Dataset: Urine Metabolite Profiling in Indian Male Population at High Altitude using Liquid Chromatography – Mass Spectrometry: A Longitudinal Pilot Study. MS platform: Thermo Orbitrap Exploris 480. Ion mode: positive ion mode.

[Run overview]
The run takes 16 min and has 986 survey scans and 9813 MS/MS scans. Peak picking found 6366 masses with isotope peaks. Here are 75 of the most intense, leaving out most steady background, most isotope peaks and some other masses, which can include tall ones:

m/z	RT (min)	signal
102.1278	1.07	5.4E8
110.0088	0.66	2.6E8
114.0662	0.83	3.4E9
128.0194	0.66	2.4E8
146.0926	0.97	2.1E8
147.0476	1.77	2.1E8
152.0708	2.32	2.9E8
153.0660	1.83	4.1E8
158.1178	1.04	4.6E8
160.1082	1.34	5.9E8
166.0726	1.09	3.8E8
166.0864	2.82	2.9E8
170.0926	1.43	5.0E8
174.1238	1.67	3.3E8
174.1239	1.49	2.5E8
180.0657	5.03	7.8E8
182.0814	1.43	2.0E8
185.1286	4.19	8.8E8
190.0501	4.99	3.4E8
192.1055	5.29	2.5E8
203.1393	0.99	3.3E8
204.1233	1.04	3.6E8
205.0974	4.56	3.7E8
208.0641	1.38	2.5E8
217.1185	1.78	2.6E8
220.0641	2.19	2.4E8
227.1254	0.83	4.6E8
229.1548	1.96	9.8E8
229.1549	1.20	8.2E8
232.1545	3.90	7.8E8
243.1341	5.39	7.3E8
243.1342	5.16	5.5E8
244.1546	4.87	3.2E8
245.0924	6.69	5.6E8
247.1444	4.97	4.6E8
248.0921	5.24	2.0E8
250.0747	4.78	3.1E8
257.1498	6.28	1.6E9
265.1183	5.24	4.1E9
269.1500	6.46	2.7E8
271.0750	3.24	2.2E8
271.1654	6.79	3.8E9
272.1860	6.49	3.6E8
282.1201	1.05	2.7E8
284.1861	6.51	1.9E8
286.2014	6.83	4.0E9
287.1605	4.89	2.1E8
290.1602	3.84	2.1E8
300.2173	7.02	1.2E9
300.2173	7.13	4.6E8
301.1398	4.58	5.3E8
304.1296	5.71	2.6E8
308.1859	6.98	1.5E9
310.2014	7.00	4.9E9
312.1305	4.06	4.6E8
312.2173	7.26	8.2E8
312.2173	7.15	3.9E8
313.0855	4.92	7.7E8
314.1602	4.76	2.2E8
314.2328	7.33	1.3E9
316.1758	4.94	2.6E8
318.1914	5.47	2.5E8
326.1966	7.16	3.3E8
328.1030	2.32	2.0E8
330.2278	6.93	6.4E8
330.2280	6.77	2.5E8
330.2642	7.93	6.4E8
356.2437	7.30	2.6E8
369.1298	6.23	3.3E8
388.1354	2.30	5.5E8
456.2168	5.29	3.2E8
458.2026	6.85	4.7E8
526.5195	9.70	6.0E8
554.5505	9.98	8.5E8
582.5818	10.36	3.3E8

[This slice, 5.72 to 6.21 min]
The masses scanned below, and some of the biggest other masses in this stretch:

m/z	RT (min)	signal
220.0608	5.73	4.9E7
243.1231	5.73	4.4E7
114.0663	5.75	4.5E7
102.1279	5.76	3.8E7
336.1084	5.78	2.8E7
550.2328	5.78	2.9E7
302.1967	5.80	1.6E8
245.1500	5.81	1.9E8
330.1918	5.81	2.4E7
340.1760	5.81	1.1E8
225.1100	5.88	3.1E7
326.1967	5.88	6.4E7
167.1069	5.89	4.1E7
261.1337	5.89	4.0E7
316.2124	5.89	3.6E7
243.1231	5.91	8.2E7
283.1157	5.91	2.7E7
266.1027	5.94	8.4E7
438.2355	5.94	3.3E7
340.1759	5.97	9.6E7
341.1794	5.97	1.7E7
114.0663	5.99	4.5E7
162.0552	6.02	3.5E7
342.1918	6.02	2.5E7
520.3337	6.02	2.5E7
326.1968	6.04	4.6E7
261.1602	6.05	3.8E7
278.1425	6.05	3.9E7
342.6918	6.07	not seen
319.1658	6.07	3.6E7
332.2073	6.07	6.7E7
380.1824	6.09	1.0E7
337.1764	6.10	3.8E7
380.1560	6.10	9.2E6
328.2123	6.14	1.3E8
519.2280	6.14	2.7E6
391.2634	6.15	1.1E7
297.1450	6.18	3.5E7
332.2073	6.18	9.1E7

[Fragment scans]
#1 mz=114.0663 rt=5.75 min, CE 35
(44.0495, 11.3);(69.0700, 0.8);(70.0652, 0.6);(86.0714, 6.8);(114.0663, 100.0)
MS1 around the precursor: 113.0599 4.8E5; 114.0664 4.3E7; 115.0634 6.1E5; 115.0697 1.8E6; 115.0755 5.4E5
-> Likely formula C4H7N3O ([M+H]+, ion C4H8N3O+). Confidence 0.82.
Ranked candidates for C4H7N3O [M+H]+: Creatinine, Cn1cc(O)nc1N 0.19 | none of these 0.81
Peak formulas, by exact mass: 44.0495 C2H6N+ (loss of C2H2N2O) | 86.0714 C3H8N3+ (loss of CO) | 114.0663 C4H8N3O+ precursor

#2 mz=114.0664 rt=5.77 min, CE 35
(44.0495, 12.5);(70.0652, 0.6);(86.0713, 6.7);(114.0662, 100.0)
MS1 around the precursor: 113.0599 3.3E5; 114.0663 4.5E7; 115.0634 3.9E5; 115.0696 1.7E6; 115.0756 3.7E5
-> Likely formula C4H7N3O ([M+H]+, ion C4H8N3O+). Confidence 0.84.
Ranked candidates for C4H7N3O [M+H]+: Creatinine, CN1CC(=O)NC1=N 0.36 | none of these 0.64
Peak formulas, by exact mass: 44.0495 C2H6N+ (loss of C2H2N2O) | 86.0713 C3H8N3+ (loss of CO) | 114.0662 C4H8N3O+ precursor

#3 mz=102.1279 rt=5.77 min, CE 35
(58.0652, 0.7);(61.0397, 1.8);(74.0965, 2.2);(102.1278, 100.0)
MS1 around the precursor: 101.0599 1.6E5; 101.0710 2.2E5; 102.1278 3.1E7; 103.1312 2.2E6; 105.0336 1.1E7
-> Likely formula C6H15N ([M+H]+, ion C6H16N+). Confidence 0.78. Class: Organonitrogen compounds.
Ranked candidates for C6H15N [M+H]+: Triethylamine, CCN(CC)CC 0.41 | hexylamine, CCCCCCN 0.15 | 1,3-Dimethylbutylamine, CC(C)CC(C)N 0.03 | none of these 0.41
Peak formulas, by exact mass: 58.0652 C3H8N+ (loss of C3H8) | 74.0965 C4H12N+ (loss of C2H4) | 102.1278 C6H16N+ precursor

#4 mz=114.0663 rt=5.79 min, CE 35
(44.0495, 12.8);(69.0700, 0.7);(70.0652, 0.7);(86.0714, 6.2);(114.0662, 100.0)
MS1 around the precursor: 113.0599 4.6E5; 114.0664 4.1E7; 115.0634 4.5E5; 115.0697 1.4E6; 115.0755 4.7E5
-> Likely formula C4H7N3O ([M+H]+, ion C4H8N3O+). Confidence 0.89.
Ranked candidates for C4H7N3O [M+H]+: Creatinine, Cn1cc(O)nc1N 0.14 | none of these 0.86
Peak formulas, by exact mass: 44.0495 C2H6N+ (loss of C2H2N2O) | 86.0714 C3H8N3+ (loss of CO) | 114.0662 C4H8N3O+ precursor

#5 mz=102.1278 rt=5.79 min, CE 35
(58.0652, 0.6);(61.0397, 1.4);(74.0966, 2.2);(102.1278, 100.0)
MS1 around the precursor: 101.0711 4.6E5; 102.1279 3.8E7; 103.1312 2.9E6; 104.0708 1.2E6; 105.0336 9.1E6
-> Likely formula C6H15N ([M+H]+, ion C6H16N+). Confidence 0.78. Class: Organonitrogen compounds.
Ranked candidates for C6H15N [M+H]+: Triethylamine, CCN(CC)CC 0.41 | hexylamine, CCCCCCN 0.13 | 1,3-Dimethylbutylamine, CC(C)CC(C)N 0.04 | none of these 0.42
Peak formulas, by exact mass: 58.0652 C3H8N+ (loss of C3H8) | 74.0966 C4H12N+ (loss of C2H4) | 102.1278 C6H16N+ precursor

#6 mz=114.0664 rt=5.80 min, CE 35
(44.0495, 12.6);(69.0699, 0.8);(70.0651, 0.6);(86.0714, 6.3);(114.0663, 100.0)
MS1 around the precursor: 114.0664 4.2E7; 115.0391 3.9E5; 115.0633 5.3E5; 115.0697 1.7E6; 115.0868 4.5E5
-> Likely formula C4H7N3O ([M+H]+, ion C4H8N3O+). Confidence 0.88.
Ranked candidates for C4H7N3O [M+H]+: Creatinine, Cn1cc(O)nc1N 0.22 | none of these 0.78
Peak formulas, by exact mass: 44.0495 C2H6N+ (loss of C2H2N2O) | 86.0714 C3H8N3+ (loss of CO) | 114.0663 C4H8N3O+ precursor

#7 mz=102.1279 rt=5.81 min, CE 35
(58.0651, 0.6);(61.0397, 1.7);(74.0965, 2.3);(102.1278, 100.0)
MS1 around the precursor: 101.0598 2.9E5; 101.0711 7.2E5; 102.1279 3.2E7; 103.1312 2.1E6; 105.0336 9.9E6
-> Likely formula C6H15N ([M+H]+, ion C6H16N+). Confidence 0.78.
Ranked candidates for C6H15N [M+H]+: Triethylamine, CCN(CC)CC 0.41 | hexylamine, CCCCCCN 0.13 | none of these 0.46
Peak formulas, by exact mass: 58.0651 C3H8N+ (loss of C3H8) | 74.0965 C4H12N+ (loss of C2H4) | 102.1278 C6H16N+ precursor

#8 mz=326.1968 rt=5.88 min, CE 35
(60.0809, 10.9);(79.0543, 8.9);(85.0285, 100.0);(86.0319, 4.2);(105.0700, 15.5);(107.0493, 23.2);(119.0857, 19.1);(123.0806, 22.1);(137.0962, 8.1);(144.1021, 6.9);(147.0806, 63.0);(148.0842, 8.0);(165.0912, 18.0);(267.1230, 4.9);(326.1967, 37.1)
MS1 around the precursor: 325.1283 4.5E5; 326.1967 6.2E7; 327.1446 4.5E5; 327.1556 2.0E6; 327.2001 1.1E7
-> acylcarnitine; CAR 10:3;O; C17H27NO5; [M+H]+.
Peak formulas, by exact mass: 60.0809 C3H10N+ | 79.0543 C6H7+ | 85.0285 C4H5O2+ | 105.0700 C8H9+ | 107.0493 C7H7O+ | 119.0857 C9H11+ | 123.0806 C8H11O+ | 137.0962 C9H13O+ | 144.1021 C7H14NO2+ | 147.0806 C10H11O+ | 165.0912 C10H13O2+ | 267.1230 C14H19O5+ (loss of C3H9N) | 326.1967 C17H28NO5+ precursor

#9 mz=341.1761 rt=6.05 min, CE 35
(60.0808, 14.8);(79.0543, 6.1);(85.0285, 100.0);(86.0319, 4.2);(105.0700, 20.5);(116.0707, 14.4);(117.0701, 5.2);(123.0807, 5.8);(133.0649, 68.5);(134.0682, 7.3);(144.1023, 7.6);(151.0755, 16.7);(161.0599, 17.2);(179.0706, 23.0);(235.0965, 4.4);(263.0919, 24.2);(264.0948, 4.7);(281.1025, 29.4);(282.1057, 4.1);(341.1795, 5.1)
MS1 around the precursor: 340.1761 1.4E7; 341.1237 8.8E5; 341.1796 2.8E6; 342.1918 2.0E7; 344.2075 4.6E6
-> By mass alone: 151.0755 C9H11O2+, 144.1023 C7H14NO2+, 123.0807 C8H11O+, 117.0701 C9H9+, 116.0707 C5H10NO2+, 105.0700 C8H9+, 85.0285 C4H5O2+, 79.0543 C6H7+, 60.0808 C3H10N+.

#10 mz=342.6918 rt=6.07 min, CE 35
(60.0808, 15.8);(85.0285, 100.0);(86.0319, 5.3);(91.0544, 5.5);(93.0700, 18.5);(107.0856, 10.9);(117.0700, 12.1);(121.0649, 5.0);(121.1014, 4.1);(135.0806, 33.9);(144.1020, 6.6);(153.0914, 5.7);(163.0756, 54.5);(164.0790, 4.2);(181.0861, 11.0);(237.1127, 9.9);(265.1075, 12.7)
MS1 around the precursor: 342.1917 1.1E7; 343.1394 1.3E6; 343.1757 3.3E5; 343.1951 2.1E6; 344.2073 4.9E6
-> By mass alone: 135.0806 C9H11O+, 121.0649 C8H9O+, 117.0700 C9H9+, 107.0856 C8H11+, 93.0700 C7H9+, 91.0544 C7H7+, 85.0285 C4H5O2+, 60.0808 C3H10N+.

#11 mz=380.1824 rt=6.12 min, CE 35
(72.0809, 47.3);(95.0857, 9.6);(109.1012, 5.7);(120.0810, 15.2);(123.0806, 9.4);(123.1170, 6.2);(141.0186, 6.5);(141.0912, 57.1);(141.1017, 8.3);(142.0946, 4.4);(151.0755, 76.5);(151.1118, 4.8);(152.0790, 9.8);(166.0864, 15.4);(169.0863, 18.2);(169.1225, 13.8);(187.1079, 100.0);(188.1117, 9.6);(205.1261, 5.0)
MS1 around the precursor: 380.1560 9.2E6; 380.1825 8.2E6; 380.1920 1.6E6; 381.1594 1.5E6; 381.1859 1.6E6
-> [M+H]+ of C18H25N3O6; a weak lead is Asp-Val-Phe, CC(C)C(NC(=O)C(N)CC(=O)O)C(=O)NC(Cc1ccccc1)C(=O)O or something close to it. Confidence 0.52. The spectrum may be mixed.
Ranked candidates for C18H25N3O6 [M+H]+: Asp-Val-Phe, CC(C)C(NC(=O)C(N)CC(=O)O)C(=O)NC(Cc1ccccc1)C(=O)O 0.29 | none of these 0.71
Peak formulas, by exact mass: 72.0809 C4H10N+ | 95.0857 C7H11+ | 109.1012 C8H13+ | 120.0810 C8H10N+ | 123.0806 C8H11O+ | 123.1170 C9H15+ | 141.0186 C6H5O4+ | 141.0912 C8H13O2+ | 141.1017 C7H13N2O+ | 151.0755 C9H11O2+ | 151.1118 C10H15O+ | 166.0864 C9H12NO2+ | 169.0863 C9H13O3+ | 169.1225 C10H17O2+ | 187.1079 C8H15N2O3+

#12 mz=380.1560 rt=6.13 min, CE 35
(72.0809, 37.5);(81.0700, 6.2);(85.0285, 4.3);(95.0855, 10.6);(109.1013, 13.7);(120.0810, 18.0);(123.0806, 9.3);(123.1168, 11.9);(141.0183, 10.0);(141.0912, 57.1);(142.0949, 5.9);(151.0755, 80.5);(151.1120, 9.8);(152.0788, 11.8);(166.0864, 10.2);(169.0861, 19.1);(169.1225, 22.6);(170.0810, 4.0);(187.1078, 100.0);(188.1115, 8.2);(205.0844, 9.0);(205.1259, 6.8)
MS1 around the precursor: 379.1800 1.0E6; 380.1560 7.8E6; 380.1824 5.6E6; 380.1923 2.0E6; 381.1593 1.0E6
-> Ion formula probably C15H26NO10+. Confidence 0.82. The spectrum may be mixed.
Peak formulas, by exact mass: 81.0700 C6H9+ | 85.0285 C4H5O2+ | 95.0855 C7H11+ | 109.1013 C8H13+ | 123.0806 C8H11O+ | 123.1168 C9H15+ | 141.0183 C6H5O4+ | 141.0912 C8H13O2+ | 151.0755 C9H11O2+ | 151.1120 C10H15O+ | 166.0864 C9H12NO2+ | 169.0861 C9H13O3+ | 169.1225 C10H17O2+ | 170.0810 C8H12NO3+

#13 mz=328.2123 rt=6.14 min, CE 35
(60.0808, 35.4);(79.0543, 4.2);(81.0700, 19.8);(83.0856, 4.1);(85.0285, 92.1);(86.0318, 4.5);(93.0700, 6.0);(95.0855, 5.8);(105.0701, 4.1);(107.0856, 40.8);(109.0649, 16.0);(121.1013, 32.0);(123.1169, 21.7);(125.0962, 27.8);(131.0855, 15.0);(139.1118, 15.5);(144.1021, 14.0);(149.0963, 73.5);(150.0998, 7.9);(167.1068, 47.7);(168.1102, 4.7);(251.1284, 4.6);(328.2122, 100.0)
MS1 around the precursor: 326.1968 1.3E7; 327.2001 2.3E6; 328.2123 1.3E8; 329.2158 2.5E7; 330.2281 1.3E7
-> [M+H]+ of CAR 10:2;O, C17H29NO5 (rule-based lipid annotation).
Peak formulas, by exact mass: 60.0808 C3H10N+ | 79.0543 C6H7+ | 81.0700 C6H9+ | 83.0856 C6H11+ | 85.0285 C4H5O2+ | 93.0700 C7H9+ | 95.0855 C7H11+ | 105.0701 C8H9+ | 107.0856 C8H11+ | 109.0649 C7H9O+ | 121.1013 C9H13+ | 123.1169 C9H15+ | 125.0962 C8H13O+ | 131.0855 C10H11+ | 139.1118 C9H15O+ | 144.1021 C7H14NO2+ | 149.0963 C10H13O+ | 167.1068 C10H15O2+ | 251.1284 C14H19O4+ | 328.2122 C17H30NO5+ precursor

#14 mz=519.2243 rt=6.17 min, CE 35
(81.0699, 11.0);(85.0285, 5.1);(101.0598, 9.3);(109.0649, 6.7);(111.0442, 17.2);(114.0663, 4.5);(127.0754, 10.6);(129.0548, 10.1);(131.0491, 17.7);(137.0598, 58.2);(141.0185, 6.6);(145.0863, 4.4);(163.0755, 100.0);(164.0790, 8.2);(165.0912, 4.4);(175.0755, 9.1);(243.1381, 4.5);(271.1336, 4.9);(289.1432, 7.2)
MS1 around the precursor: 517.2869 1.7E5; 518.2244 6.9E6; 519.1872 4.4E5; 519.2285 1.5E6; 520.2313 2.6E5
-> By mass alone: 141.0185 C6H5O4+, 137.0598 C8H9O2+, 129.0548 C6H9O3+, 127.0754 C7H11O2+, 111.0442 C6H7O2+, 109.0649 C7H9O+, 101.0598 C5H9O2+, 85.0285 C4H5O2+, 81.0699 C6H9+. Candidate ion formulas, none certain: C28H31N4O6+, score 0.41; C27H35O10+, score 0.17.

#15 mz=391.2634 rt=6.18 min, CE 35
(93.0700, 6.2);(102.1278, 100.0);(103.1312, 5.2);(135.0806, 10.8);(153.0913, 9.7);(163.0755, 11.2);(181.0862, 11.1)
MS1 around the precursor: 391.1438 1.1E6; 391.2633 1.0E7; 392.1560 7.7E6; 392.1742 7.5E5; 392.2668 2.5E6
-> Candidate ion formulas, none certain: C19H39N2O4S+, score 0.60. The first would be C19H38N2O4S as [M+H]+. Assuming C19H39N2O4S+: assigned product ions: 181.0862 C10H13O3+, 163.0755 C10H11O2+, 153.0913 C9H13O2+, 135.0806 C9H11O+, 102.1278 C6H16N+, 93.0700 C7H9+.

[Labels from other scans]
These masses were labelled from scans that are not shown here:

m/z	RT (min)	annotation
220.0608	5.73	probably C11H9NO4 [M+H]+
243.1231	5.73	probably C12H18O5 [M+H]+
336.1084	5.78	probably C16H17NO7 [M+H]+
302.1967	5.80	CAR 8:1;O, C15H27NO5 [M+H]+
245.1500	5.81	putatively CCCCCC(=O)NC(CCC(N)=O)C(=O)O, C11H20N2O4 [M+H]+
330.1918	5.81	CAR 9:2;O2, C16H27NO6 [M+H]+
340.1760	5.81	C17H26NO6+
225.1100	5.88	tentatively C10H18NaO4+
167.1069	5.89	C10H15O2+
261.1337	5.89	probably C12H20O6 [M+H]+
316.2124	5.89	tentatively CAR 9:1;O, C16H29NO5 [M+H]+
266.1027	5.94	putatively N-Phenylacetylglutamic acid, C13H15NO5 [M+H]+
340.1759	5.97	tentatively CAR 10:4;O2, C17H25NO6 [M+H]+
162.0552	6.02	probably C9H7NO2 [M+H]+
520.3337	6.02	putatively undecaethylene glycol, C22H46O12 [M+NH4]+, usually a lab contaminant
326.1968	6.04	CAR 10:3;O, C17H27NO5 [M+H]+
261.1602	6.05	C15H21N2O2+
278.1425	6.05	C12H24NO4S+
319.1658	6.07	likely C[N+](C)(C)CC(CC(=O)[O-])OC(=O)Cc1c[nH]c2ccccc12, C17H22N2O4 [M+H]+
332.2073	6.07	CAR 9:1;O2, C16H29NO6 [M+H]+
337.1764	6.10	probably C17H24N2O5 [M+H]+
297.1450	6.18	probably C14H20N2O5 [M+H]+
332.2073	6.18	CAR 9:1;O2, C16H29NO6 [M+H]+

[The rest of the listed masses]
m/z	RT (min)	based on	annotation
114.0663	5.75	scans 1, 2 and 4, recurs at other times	probably C4H7N3O [M+H]+ (perhaps background, or a peak's tail)
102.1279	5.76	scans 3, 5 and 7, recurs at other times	probably C6H15N [M+H]+ (perhaps background, or a peak's tail)
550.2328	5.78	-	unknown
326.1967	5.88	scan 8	CAR 10:3;O, C17H27NO5 [M+H]+
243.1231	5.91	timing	probably [M+H-H2O]+ of the molecule that gives 261.1337 (C12H20O6)
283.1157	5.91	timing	probably [M+Na]+ of the molecule that gives 261.1337 (C12H20O6)
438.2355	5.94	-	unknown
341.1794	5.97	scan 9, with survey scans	probably an isotope peak of 340.1759
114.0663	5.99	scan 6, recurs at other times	probably C4H7N3O [M+H]+ (perhaps background, or a peak's tail)
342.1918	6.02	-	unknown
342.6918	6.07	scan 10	unknown
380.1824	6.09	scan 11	tentatively Asp-Val-Phe or an isomer, C18H25N3O6 [M+H]+ (the spectrum may be mixed)
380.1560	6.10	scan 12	tentatively C15H26NO10+ (the spectrum may be mixed)
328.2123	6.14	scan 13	CAR 10:2;O, C17H29NO5 [M+H]+
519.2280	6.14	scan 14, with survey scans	probably an isotope peak of 518.2243
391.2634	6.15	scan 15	unknown

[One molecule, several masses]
- At 5.89 min, 3 masses probably come from one molecule, C12H20O6: 261.1337 [M+H]+, 283.1157 [M+Na]+ and 243.1231 [M+H-H2O]+.